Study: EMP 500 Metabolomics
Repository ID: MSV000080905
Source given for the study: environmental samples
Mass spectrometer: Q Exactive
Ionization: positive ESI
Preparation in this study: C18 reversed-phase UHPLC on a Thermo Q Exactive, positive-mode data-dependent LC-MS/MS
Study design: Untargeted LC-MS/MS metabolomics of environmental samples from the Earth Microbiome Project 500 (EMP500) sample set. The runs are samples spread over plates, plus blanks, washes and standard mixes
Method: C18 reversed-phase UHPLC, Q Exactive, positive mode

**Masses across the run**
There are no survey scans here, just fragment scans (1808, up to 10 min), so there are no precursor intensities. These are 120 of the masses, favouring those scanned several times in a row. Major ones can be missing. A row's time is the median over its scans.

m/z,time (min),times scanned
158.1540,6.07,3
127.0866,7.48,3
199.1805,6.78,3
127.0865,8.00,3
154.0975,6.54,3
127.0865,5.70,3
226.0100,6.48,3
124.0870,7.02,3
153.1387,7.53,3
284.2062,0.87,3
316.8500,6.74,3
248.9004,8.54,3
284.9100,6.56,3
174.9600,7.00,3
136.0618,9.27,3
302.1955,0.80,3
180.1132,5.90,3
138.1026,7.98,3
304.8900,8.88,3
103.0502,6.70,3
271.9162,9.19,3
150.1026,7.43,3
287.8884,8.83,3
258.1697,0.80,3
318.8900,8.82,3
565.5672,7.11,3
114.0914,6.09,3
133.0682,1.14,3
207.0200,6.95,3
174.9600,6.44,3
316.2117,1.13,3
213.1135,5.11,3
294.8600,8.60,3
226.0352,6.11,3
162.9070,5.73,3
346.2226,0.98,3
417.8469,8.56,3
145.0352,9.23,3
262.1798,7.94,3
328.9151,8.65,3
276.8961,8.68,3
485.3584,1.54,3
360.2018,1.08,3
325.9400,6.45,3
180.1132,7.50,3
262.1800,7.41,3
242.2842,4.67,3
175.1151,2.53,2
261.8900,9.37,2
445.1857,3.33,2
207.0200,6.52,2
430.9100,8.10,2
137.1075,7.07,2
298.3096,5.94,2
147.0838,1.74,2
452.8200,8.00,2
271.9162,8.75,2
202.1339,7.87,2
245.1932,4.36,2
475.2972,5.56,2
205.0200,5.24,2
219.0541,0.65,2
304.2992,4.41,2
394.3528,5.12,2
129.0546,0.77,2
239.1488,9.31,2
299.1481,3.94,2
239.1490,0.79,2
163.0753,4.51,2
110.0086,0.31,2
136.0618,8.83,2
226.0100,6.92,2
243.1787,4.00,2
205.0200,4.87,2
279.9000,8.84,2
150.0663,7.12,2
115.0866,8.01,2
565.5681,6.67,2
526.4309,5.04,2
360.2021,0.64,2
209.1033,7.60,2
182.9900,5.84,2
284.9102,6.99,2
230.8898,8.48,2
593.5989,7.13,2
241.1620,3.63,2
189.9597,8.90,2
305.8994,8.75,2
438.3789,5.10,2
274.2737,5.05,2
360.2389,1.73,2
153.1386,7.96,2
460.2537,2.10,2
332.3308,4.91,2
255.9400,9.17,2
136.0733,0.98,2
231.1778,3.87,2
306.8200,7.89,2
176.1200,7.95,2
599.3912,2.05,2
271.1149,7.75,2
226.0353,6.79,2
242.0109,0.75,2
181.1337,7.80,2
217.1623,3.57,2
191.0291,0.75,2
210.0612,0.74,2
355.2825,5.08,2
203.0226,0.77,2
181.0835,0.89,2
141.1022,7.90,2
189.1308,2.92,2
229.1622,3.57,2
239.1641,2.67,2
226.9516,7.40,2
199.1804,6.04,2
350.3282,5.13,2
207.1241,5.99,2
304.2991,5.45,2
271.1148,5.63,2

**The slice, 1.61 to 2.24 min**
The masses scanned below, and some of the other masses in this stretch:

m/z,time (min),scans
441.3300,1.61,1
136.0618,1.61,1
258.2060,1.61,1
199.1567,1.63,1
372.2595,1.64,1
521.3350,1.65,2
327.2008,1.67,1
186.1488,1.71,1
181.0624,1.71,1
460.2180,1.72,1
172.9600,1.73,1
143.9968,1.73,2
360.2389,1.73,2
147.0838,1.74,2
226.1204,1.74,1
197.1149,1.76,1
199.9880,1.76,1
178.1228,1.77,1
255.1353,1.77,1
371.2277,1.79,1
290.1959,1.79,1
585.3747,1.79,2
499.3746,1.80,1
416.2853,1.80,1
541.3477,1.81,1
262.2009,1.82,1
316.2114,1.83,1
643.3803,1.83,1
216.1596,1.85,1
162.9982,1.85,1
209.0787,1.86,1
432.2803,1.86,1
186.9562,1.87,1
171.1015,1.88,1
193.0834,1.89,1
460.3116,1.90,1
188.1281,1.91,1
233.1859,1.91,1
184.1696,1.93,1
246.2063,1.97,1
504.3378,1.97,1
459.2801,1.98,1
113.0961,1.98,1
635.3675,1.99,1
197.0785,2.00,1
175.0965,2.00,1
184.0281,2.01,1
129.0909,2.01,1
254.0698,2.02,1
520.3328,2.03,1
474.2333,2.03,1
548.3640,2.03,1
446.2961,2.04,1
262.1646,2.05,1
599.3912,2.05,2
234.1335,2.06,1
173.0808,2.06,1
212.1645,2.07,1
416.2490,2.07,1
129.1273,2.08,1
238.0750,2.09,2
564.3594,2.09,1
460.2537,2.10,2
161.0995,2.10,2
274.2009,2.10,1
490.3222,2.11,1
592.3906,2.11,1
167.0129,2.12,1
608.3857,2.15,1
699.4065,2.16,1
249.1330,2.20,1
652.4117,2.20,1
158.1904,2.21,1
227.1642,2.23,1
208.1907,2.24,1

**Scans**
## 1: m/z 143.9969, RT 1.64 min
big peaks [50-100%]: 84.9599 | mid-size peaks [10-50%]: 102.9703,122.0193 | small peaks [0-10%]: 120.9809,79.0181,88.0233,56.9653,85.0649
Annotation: Likely inorganic or metal-containing ion. Confidence 0.80.

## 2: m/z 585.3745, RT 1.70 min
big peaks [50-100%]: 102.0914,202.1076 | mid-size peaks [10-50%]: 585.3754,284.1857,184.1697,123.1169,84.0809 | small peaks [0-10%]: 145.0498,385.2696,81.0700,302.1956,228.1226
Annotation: Ion formula probably C30H53N2O9+. Confidence 0.69.
Peak assignments: m/z 81.0700 C6H9+; m/z 84.0809 C5H10N+; m/z 102.0914 C5H12NO+; m/z 123.1169 C9H15+; m/z 145.0498 C6H9O4+; m/z 184.1697 C11H22NO+; m/z 202.1076 C9H16NO4+; m/z 228.1226 C11H18NO4+; m/z 284.1857 C15H26NO4+; m/z 302.1956 C15H28NO5+; m/z 385.2696 C20H37N2O5+; m/z 585.3754 precursor
Candidates for C30H52N2O9 [M+H]+, with the chance of each: CC1(C)CC(OC(=O)CCC(=O)OC2CC(C)(C)N(CCOC(=O)CCC(=O)O)C(C)(C)C2)CC(C)(C)N1CCO (in silico) (0.10); other (0.90)

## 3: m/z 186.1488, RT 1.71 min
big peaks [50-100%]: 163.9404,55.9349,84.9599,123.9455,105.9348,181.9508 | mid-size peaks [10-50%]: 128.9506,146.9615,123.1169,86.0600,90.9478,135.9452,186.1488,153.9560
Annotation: Composition C10H20NO2+; not identified further. Some main peaks are unassigned, so the spectrum may be mixed.

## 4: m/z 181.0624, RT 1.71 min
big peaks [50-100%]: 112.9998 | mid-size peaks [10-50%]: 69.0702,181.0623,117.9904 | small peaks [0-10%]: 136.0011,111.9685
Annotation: Ion formula probably C8H14KO2+. Another ion of the same compound would help confirm this. Confidence 0.69.
Peak assignments: m/z 69.0702 C5H9+; m/z 112.9998 C3H6KO2+; m/z 181.0623 precursor

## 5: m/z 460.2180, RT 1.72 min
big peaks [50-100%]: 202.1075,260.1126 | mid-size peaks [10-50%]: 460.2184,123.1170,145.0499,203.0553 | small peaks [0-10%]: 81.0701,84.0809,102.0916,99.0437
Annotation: Ion formula probably C21H34NO10+. Confidence 0.58.
Peak assignments: m/z 81.0701 C6H9+; m/z 84.0809 C5H10N+; m/z 102.0916 C5H12NO+; m/z 123.1170 C9H15+; m/z 145.0499 C6H9O4+; m/z 202.1075 C9H16NO4+; m/z 203.0553 C8H11O6+; m/z 260.1126 C11H18NO6+; m/z 460.2184 precursor
Candidates for C21H33NO10 [M+H]+, with the chance of each: CC1(C)CC(OC(=O)CCC(=O)O)CC(C)(C)N1CCOC(=O)CCC(=O)OCC(=O)O (in silico) (0.11); other (0.89)

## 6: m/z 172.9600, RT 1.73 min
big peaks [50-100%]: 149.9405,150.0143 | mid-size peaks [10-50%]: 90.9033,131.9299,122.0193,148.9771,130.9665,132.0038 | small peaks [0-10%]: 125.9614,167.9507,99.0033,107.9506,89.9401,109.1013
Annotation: Likely inorganic or metal-containing ion. Confidence 0.80.

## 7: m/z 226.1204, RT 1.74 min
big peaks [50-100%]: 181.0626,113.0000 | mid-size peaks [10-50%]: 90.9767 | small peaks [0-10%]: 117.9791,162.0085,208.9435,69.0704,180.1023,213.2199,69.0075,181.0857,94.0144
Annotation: Neutral losses: C2H7N to 181.0626. Formula candidates: C8H21NO4P+ 0.50. Assuming C8H21NO4P+: peaks explained: 181.0626 C6H14O4P+, 113.0000 CH6O4P+, 69.0704 C5H9+.

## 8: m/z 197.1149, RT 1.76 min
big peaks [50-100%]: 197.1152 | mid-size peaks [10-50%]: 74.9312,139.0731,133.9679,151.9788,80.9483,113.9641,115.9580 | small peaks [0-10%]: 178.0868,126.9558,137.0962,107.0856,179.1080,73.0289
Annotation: Ion formula probably C9H18NaO3+. This spectrum alone may not be enough to confirm it. Some main peaks are unassigned, so the spectrum may be mixed.

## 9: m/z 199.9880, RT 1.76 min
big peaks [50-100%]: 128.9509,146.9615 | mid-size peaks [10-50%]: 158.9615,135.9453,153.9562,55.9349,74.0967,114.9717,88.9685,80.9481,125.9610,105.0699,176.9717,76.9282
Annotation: Likely inorganic or metal-containing ion. Confidence 0.80.

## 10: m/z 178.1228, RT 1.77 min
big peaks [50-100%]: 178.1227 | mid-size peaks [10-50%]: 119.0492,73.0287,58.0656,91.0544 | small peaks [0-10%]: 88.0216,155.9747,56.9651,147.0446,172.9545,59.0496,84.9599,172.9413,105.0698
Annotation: Composition C11H16NO+; not identified further. Confidence 1.00.
Peak assignments: m/z 58.0656 C3H8N+; m/z 59.0496 C3H7O+; m/z 91.0544 C7H7+; m/z 119.0492 C8H7O+; m/z 178.1227 precursor
Candidates for C11H16NO [M]+, with the chance of each: trimethyl(phenacyl)azanium, C[N+](C)(C)CC(=O)c1ccccc1 (0.40); (2-formylphenyl)methyl-trimethylazanium, C[N+](C)(C)Cc1ccccc1C=O (0.14); (3-formylphenyl)methyl-trimethylazanium, C[N+](C)(C)Cc1cccc(C=O)c1 (0.10); (4-formylphenyl)methyl-trimethylazanium, C[N+](C)(C)Cc1ccc(C=O)cc1 (0.03); other (0.33)

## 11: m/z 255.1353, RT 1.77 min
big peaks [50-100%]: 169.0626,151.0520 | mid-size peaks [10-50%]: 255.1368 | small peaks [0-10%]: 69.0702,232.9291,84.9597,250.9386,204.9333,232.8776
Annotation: Fragments with one fitting formula: 69.0702 C5H9+. Formula candidates: C10H24O5P+ 0.36.

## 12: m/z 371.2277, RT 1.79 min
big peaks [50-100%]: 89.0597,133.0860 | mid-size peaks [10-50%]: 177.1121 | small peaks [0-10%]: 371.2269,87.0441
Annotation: Likely Octaethylene glycol, OCCOCCOCCOCCOCCOCCOCCOCCO (C16H34O9, [M+H]+). Confidence 0.74. Likely class: Organooxygen compounds.
Peak assignments: m/z 89.0597 C4H9O2+ (*CCOCCO); m/z 133.0860 C6H13O3+ (*CCOCCOCCO); m/z 177.1121 C8H17O4+ (*CCOCCOCCOCCO); m/z 371.2269 precursor
Candidates for C16H34O9 [M+H]+, with the chance of each: Octaethylene glycol, OCCOCCOCCOCCOCCOCCOCCOCCO (0.74); other (0.26)

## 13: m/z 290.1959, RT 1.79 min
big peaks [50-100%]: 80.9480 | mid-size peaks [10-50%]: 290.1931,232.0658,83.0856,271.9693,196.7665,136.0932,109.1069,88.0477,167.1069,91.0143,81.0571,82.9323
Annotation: Ion formula probably C14H28NO5+. A better scan would help confirm this.

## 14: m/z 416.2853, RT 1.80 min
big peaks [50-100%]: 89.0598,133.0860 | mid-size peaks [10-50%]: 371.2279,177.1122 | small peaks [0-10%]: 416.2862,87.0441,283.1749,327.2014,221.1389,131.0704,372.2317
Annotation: C18H42NO9+; most likely C18H38O9 as [M+NH4]+. No structure assigned. Confidence 0.84. Likely class: Organooxygen compounds.
Peak assignments: m/z 87.0441 C4H7O2+; m/z 89.0598 C4H9O2+; m/z 133.0860 C6H13O3+; m/z 177.1122 C8H17O4+; m/z 283.1749 C12H27O7+; m/z 371.2279 C16H35O9+; m/z 416.2862 precursor
Candidates for C18H38O9 [M+NH4]+, with the chance of each: 3,6,9,12,15,18,21,24-octaoxahexacosan-1-ol, CCOCCOCCOCCOCCOCCOCCOCCOCCO (0.41); other (0.59)

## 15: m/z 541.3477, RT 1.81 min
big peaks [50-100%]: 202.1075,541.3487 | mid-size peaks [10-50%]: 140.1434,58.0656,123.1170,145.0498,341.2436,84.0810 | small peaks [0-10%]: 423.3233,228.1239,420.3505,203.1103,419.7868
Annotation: C28H49N2O8+; most likely C28H48N2O8 as [M+H]+. No structure assigned. Confidence 0.89.
Peak assignments: m/z 58.0656 C3H8N+; m/z 84.0810 C5H10N+; m/z 123.1170 C9H15+; m/z 140.1434 C9H18N+; m/z 145.0498 C6H9O4+; m/z 202.1075 C9H16NO4+; m/z 228.1239 C11H18NO4+; m/z 341.2436 C18H33N2O4+; m/z 423.3233 C24H43N2O4+; m/z 541.3487 precursor
Candidates for C28H48N2O8 [M+H]+, with the chance of each: CC1(C)CC(OC(=O)CCC(=O)OCCOC(=O)CCC(=O)OC2CC(C)(C)NC(C)(C)C2)CC(C)(C)N1 (in silico) (0.16); other (0.84)

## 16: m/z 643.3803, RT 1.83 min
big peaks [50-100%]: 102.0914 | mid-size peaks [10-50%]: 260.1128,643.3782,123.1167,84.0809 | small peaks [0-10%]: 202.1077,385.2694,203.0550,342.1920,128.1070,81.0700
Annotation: Fragments with one fitting formula: 123.1167 C9H15+, 102.0914 C5H12NO+, 84.0809 C5H10N+. Formula candidates: C32H55N2O11+ 0.24.

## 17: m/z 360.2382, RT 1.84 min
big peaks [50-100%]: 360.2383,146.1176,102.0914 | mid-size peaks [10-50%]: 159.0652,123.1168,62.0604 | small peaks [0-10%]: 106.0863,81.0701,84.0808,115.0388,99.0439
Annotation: C18H34NO6+; most likely C18H33NO6 as [M+H]+. No structure assigned. Confidence 0.99.
Peak assignments: m/z 62.0604 C2H8NO+; m/z 81.0701 C6H9+; m/z 84.0808 C5H10N+; m/z 99.0439 C5H7O2+; m/z 102.0914 C5H12NO+; m/z 106.0863 C4H12NO2+; m/z 115.0388 C5H7O3+; m/z 123.1168 C9H15+; m/z 146.1176 C7H16NO2+; m/z 159.0652 C7H11O4+; m/z 360.2383 precursor
Candidates for C18H33NO6 [M+H]+, with the chance of each: COC(=O)CCC(=O)OC1CC(C)(C)N(OCC(C)(C)O)C(C)(C)C1 (0.04); CC(C)(O)CON1C(C)(C)CC(OC(=O)CCCC(=O)O)CC1(C)C (0.03); CC1(C)CC(O)CC(C)(C)N1CCOCCOC(=O)CCCC(=O)O (in silico) (0.03); other (0.90)

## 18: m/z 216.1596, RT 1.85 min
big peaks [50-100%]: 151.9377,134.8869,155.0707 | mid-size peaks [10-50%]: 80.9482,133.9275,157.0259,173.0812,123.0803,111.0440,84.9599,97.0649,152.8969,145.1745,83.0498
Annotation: Ion formula probably C11H22NO3+. Some main peaks are unassigned, so the spectrum may be mixed.

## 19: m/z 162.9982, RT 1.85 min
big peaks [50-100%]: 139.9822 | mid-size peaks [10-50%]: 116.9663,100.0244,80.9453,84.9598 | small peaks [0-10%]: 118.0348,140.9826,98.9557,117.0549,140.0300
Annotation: Likely inorganic or metal-containing ion. Confidence 0.80.

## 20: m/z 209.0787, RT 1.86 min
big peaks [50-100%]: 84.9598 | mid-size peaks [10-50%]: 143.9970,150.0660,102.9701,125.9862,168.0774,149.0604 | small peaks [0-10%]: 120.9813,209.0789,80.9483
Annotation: Composition C9H14NaO4+; not identified further. Another ion of the same compound would help confirm this. Some main peaks are unassigned, so the spectrum may be mixed.

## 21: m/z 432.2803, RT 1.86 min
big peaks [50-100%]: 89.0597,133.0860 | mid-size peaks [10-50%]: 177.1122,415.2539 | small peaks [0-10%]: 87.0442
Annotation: Likely Nonaethylene glycol, OCCOCCOCCOCCOCCOCCOCCOCCOCCO (C18H38O10, [M+NH4]+). Confidence 0.88.
Peak assignments: m/z 87.0442 C4H7O2+; m/z 89.0597 C4H9O2+ (*CCOCCO); m/z 133.0860 C6H13O3+ (*CCOCCOCCO); m/z 177.1122 C8H17O4+ (*CCOCCOCCOCCO); m/z 415.2539 C18H39O10+
Candidates for C18H38O10 [M+NH4]+, with the chance of each: Nonaethylene glycol, OCCOCCOCCOCCOCCOCCOCCOCCOCCO (0.88); other (0.12)

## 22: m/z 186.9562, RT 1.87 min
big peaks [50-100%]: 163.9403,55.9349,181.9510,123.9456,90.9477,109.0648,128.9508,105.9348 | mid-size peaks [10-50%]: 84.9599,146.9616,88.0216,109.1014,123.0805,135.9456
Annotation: Likely inorganic or metal-containing ion. Confidence 0.80.

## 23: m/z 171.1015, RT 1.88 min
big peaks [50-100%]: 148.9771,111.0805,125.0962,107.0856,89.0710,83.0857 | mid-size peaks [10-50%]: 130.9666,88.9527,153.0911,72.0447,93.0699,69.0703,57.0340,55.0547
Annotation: C9H15O3+; most likely C9H14O3 as [M+H]+. No structure assigned. Confidence 0.90.
Peak assignments: m/z 55.0547 C4H7+; m/z 57.0340 C3H5O+; m/z 69.0703 C5H9+; m/z 83.0857 C6H11+; m/z 93.0699 C7H9+; m/z 107.0856 C8H11+; m/z 111.0805 C7H11O+; m/z 125.0962 C8H13O+; m/z 153.0911 C9H13O2+

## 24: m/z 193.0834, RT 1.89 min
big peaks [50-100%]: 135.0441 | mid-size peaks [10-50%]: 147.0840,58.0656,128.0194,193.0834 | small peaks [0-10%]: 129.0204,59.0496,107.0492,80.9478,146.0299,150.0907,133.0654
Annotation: Appears at about the same time as scan 23, and the two masses fit one molecule, C9H14O3, as [M+H]+ there and [M+Na]+ here. So this ion is probably C9H14NaO3+.

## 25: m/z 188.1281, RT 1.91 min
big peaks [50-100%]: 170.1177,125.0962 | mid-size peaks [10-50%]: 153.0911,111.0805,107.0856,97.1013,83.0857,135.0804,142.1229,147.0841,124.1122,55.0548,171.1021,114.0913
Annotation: Tentatively 9-amino-9-oxononanoic acid, NC(=O)CCCCCCCC(=O)O (C9H17NO3, [M+H]+). Confidence 0.51.
Peak assignments: m/z 55.0548 C4H7+; m/z 83.0857 C6H11+; m/z 97.1013 C7H13+; m/z 107.0856 C8H11+; m/z 111.0805 C7H11O+; m/z 114.0913 C6H12NO+; m/z 124.1122 C8H14N+; m/z 125.0962 C8H13O+; m/z 135.0804 C9H11O+; m/z 142.1229 C8H16NO+; m/z 153.0911 C9H13O2+; m/z 170.1177 C9H16NO2+; m/z 171.1021 C9H15O3+
Candidates for C9H17NO3 [M+H]+, with the chance of each: 9-amino-9-oxononanoic acid, NC(=O)CCCCCCCC(=O)O (0.51); 8-amino-7-oxononanoic acid, CC(N)C(=O)CCCCCC(=O)O (0.07); 8-amino-2-methyl-8-oxooctanoic acid, CC(CCCCCC(N)=O)C(=O)O (0.05); other (0.37)

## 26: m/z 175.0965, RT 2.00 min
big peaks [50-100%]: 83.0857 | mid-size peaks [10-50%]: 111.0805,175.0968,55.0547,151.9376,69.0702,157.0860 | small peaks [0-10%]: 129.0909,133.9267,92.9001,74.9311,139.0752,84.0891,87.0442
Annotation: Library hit: Suberic acid; C8H14O4; [M+H]+; C(CCCC(=O)O)CCC(=O)O. Shorthand FA 8:1;O2.
Peak assignments: m/z 55.0547 C4H7+; m/z 69.0702 C5H9+; m/z 83.0857 C6H11+; m/z 111.0805 C7H11O+; m/z 129.0909 C7H13O2+; m/z 139.0752 C8H11O2+; m/z 157.0860 C8H13O3+; m/z 175.0968 precursor

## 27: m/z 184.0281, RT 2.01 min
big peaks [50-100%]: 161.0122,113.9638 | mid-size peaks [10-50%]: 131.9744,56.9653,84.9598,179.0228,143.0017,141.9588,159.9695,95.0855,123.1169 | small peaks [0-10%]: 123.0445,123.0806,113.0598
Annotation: Fragments with one fitting formula: 123.0445 C7H7O2+.

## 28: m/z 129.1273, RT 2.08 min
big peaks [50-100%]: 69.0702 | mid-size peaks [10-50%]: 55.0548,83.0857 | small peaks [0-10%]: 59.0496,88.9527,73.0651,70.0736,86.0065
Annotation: C8H17O+; most likely C8H16O as [M+H]+. No structure assigned. Confidence 0.93.
Peak assignments: m/z 55.0548 C4H7+; m/z 59.0496 C3H7O+; m/z 69.0702 C5H9+; m/z 83.0857 C6H11+

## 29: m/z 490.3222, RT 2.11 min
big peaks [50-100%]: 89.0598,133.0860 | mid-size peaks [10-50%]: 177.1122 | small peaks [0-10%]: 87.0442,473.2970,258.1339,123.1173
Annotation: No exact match. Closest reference: undecaethylene glycol, OCCOCCOCCOCCOCCOCCOCCOCCOCCOCCOCCO ([M+NH4]+ 520.3328), shifted by -30.0106 (-CH2O). That gives C21H44O11 ([M+NH4]+). The scaffold is a hypothesis.
Peak assignments: m/z 87.0442 C4H7O2+; m/z 89.0598 C4H9O2+; m/z 133.0860 C6H13O3+; m/z 177.1122 C8H17O4+; m/z 473.2970 C21H45O11+

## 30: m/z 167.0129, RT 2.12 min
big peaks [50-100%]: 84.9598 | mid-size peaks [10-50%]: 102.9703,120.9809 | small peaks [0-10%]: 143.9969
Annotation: Likely inorganic or metal-containing ion. Confidence 0.80.

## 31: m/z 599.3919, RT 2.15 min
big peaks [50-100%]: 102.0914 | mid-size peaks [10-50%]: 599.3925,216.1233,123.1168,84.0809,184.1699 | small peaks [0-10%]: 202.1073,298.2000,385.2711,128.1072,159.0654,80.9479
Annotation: Fragments with one fitting formula: 123.1168 C9H15+, 102.0914 C5H12NO+, 84.0809 C5H10N+. Formula candidates: C31H55N2O9+ 0.09.

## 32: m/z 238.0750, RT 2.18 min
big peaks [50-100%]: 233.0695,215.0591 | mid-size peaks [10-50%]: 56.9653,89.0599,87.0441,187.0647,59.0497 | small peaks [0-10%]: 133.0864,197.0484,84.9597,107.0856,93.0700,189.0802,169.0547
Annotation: Likely metal adduct ion. Confidence 0.54.

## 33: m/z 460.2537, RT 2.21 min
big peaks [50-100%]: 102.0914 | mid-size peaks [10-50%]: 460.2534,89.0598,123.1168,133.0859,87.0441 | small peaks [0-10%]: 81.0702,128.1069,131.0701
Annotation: Formula candidates: C22H38NO9+ 0.79. Assuming C22H38NO9+: assigned product ions: 133.0859 C6H13O3+, 131.0701 C6H11O3+, 123.1168 C9H15+, 89.0598 C4H9O2+, 87.0441 C4H7O2+, 81.0702 C6H9+.

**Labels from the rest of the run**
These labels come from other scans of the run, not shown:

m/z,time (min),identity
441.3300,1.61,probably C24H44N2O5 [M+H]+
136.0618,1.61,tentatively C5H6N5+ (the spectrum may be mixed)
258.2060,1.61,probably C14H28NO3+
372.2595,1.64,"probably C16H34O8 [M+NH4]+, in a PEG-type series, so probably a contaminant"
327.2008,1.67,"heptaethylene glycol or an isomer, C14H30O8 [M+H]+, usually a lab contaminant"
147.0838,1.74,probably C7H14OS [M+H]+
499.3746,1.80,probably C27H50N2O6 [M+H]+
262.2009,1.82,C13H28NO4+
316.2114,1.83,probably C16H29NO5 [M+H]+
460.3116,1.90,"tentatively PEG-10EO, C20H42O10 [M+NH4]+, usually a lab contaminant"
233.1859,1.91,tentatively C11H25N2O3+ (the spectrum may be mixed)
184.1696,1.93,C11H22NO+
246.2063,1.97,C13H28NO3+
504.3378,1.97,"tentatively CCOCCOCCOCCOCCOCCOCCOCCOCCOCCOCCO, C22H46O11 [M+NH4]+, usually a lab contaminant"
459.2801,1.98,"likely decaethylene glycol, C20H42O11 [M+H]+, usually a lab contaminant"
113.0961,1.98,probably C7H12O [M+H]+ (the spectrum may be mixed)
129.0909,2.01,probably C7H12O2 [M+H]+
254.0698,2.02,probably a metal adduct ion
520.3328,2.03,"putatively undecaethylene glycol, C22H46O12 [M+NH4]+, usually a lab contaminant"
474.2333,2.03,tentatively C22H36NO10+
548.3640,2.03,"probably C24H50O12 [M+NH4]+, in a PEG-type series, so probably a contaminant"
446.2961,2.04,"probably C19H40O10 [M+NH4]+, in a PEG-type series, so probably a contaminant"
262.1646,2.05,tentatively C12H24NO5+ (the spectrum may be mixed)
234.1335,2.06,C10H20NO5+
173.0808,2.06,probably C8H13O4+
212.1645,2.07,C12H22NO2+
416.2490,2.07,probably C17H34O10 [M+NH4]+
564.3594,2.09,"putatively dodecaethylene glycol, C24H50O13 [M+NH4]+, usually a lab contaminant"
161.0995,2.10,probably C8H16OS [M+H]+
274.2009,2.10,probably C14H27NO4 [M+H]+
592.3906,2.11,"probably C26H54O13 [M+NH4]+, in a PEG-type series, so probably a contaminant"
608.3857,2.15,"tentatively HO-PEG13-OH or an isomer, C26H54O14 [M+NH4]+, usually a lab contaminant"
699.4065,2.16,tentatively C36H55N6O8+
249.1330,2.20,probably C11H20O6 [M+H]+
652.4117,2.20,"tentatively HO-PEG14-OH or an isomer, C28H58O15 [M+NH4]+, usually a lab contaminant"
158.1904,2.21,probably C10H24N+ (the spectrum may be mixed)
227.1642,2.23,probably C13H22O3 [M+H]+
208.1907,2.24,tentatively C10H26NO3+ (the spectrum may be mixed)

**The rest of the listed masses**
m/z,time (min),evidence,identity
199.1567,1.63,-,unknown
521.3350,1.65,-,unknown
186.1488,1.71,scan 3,probably C10H20NO2+ (the spectrum may be mixed)
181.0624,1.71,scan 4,tentatively C8H14KO2+
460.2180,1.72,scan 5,tentatively C21H34NO10+
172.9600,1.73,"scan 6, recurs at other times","probably an inorganic or metal-containing ion (perhaps background, or a peak's tail)"
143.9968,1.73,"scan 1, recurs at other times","probably an inorganic or metal-containing ion (perhaps background, or a peak's tail)"
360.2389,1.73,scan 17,probably C18H33NO6 [M+H]+
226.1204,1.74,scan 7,unknown
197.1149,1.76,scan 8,tentatively C9H18NaO3+ (the spectrum may be mixed)
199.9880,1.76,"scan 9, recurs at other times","probably an inorganic or metal-containing ion (perhaps background, or a peak's tail)"
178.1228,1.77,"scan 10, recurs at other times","C11H16NO+ (perhaps background, or a peak's tail)"
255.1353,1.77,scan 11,unknown
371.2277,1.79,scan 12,"likely Octaethylene glycol, C16H34O9 [M+H]+, usually a lab contaminant"
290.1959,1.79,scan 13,tentatively C14H28NO5+
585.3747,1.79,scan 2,tentatively C30H53N2O9+
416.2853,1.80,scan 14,"probably C18H38O9 [M+NH4]+, in a PEG-type series, so probably a contaminant"
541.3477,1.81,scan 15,probably C28H48N2O8 [M+H]+
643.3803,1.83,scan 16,unknown
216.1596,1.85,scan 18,tentatively C11H22NO3+ (the spectrum may be mixed)
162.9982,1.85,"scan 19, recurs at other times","probably an inorganic or metal-containing ion (perhaps background, or a peak's tail)"
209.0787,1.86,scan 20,probably C9H14NaO4+ (the spectrum may be mixed)
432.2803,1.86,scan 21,"likely Nonaethylene glycol, C18H38O10 [M+NH4]+, usually a lab contaminant"
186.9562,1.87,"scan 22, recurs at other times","probably an inorganic or metal-containing ion (perhaps background, or a peak's tail)"
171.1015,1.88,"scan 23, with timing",probably [M+H-NH3]+ of the molecule that gives 188.1281 (tentatively 9-amino-9-oxononanoic acid)
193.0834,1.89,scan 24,probably C9H14NaO3+
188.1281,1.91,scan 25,"tentatively 9-amino-9-oxononanoic acid, C9H17NO3 [M+H]+"
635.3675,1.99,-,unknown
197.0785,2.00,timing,probably [M+Na]+ of the molecule that gives 175.0965 (putatively Suberic acid)
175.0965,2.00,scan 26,"putatively Suberic acid, C8H14O4 [M+H]+"
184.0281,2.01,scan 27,unknown
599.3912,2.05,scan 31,unknown
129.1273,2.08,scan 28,probably C8H16O [M+H]+
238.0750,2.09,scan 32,probably a metal adduct ion
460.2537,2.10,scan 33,unknown
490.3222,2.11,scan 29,"probably C21H44O11 [M+NH4]+, in a PEG-type series, so probably a contaminant"
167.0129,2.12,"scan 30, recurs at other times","probably an inorganic or metal-containing ion (perhaps background, or a peak's tail)"

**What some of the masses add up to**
- At 1.91 min, 2 masses probably come from one molecule, tentatively 9-amino-9-oxononanoic acid (C9H17NO3): 188.1281 [M+H]+ and 171.1015 [M+H-NH3]+.
- At 2.00 min, 2 masses probably come from one molecule, putatively Suberic acid (C8H14O4): 175.0965 [M+H]+ and 197.0785 [M+Na]+.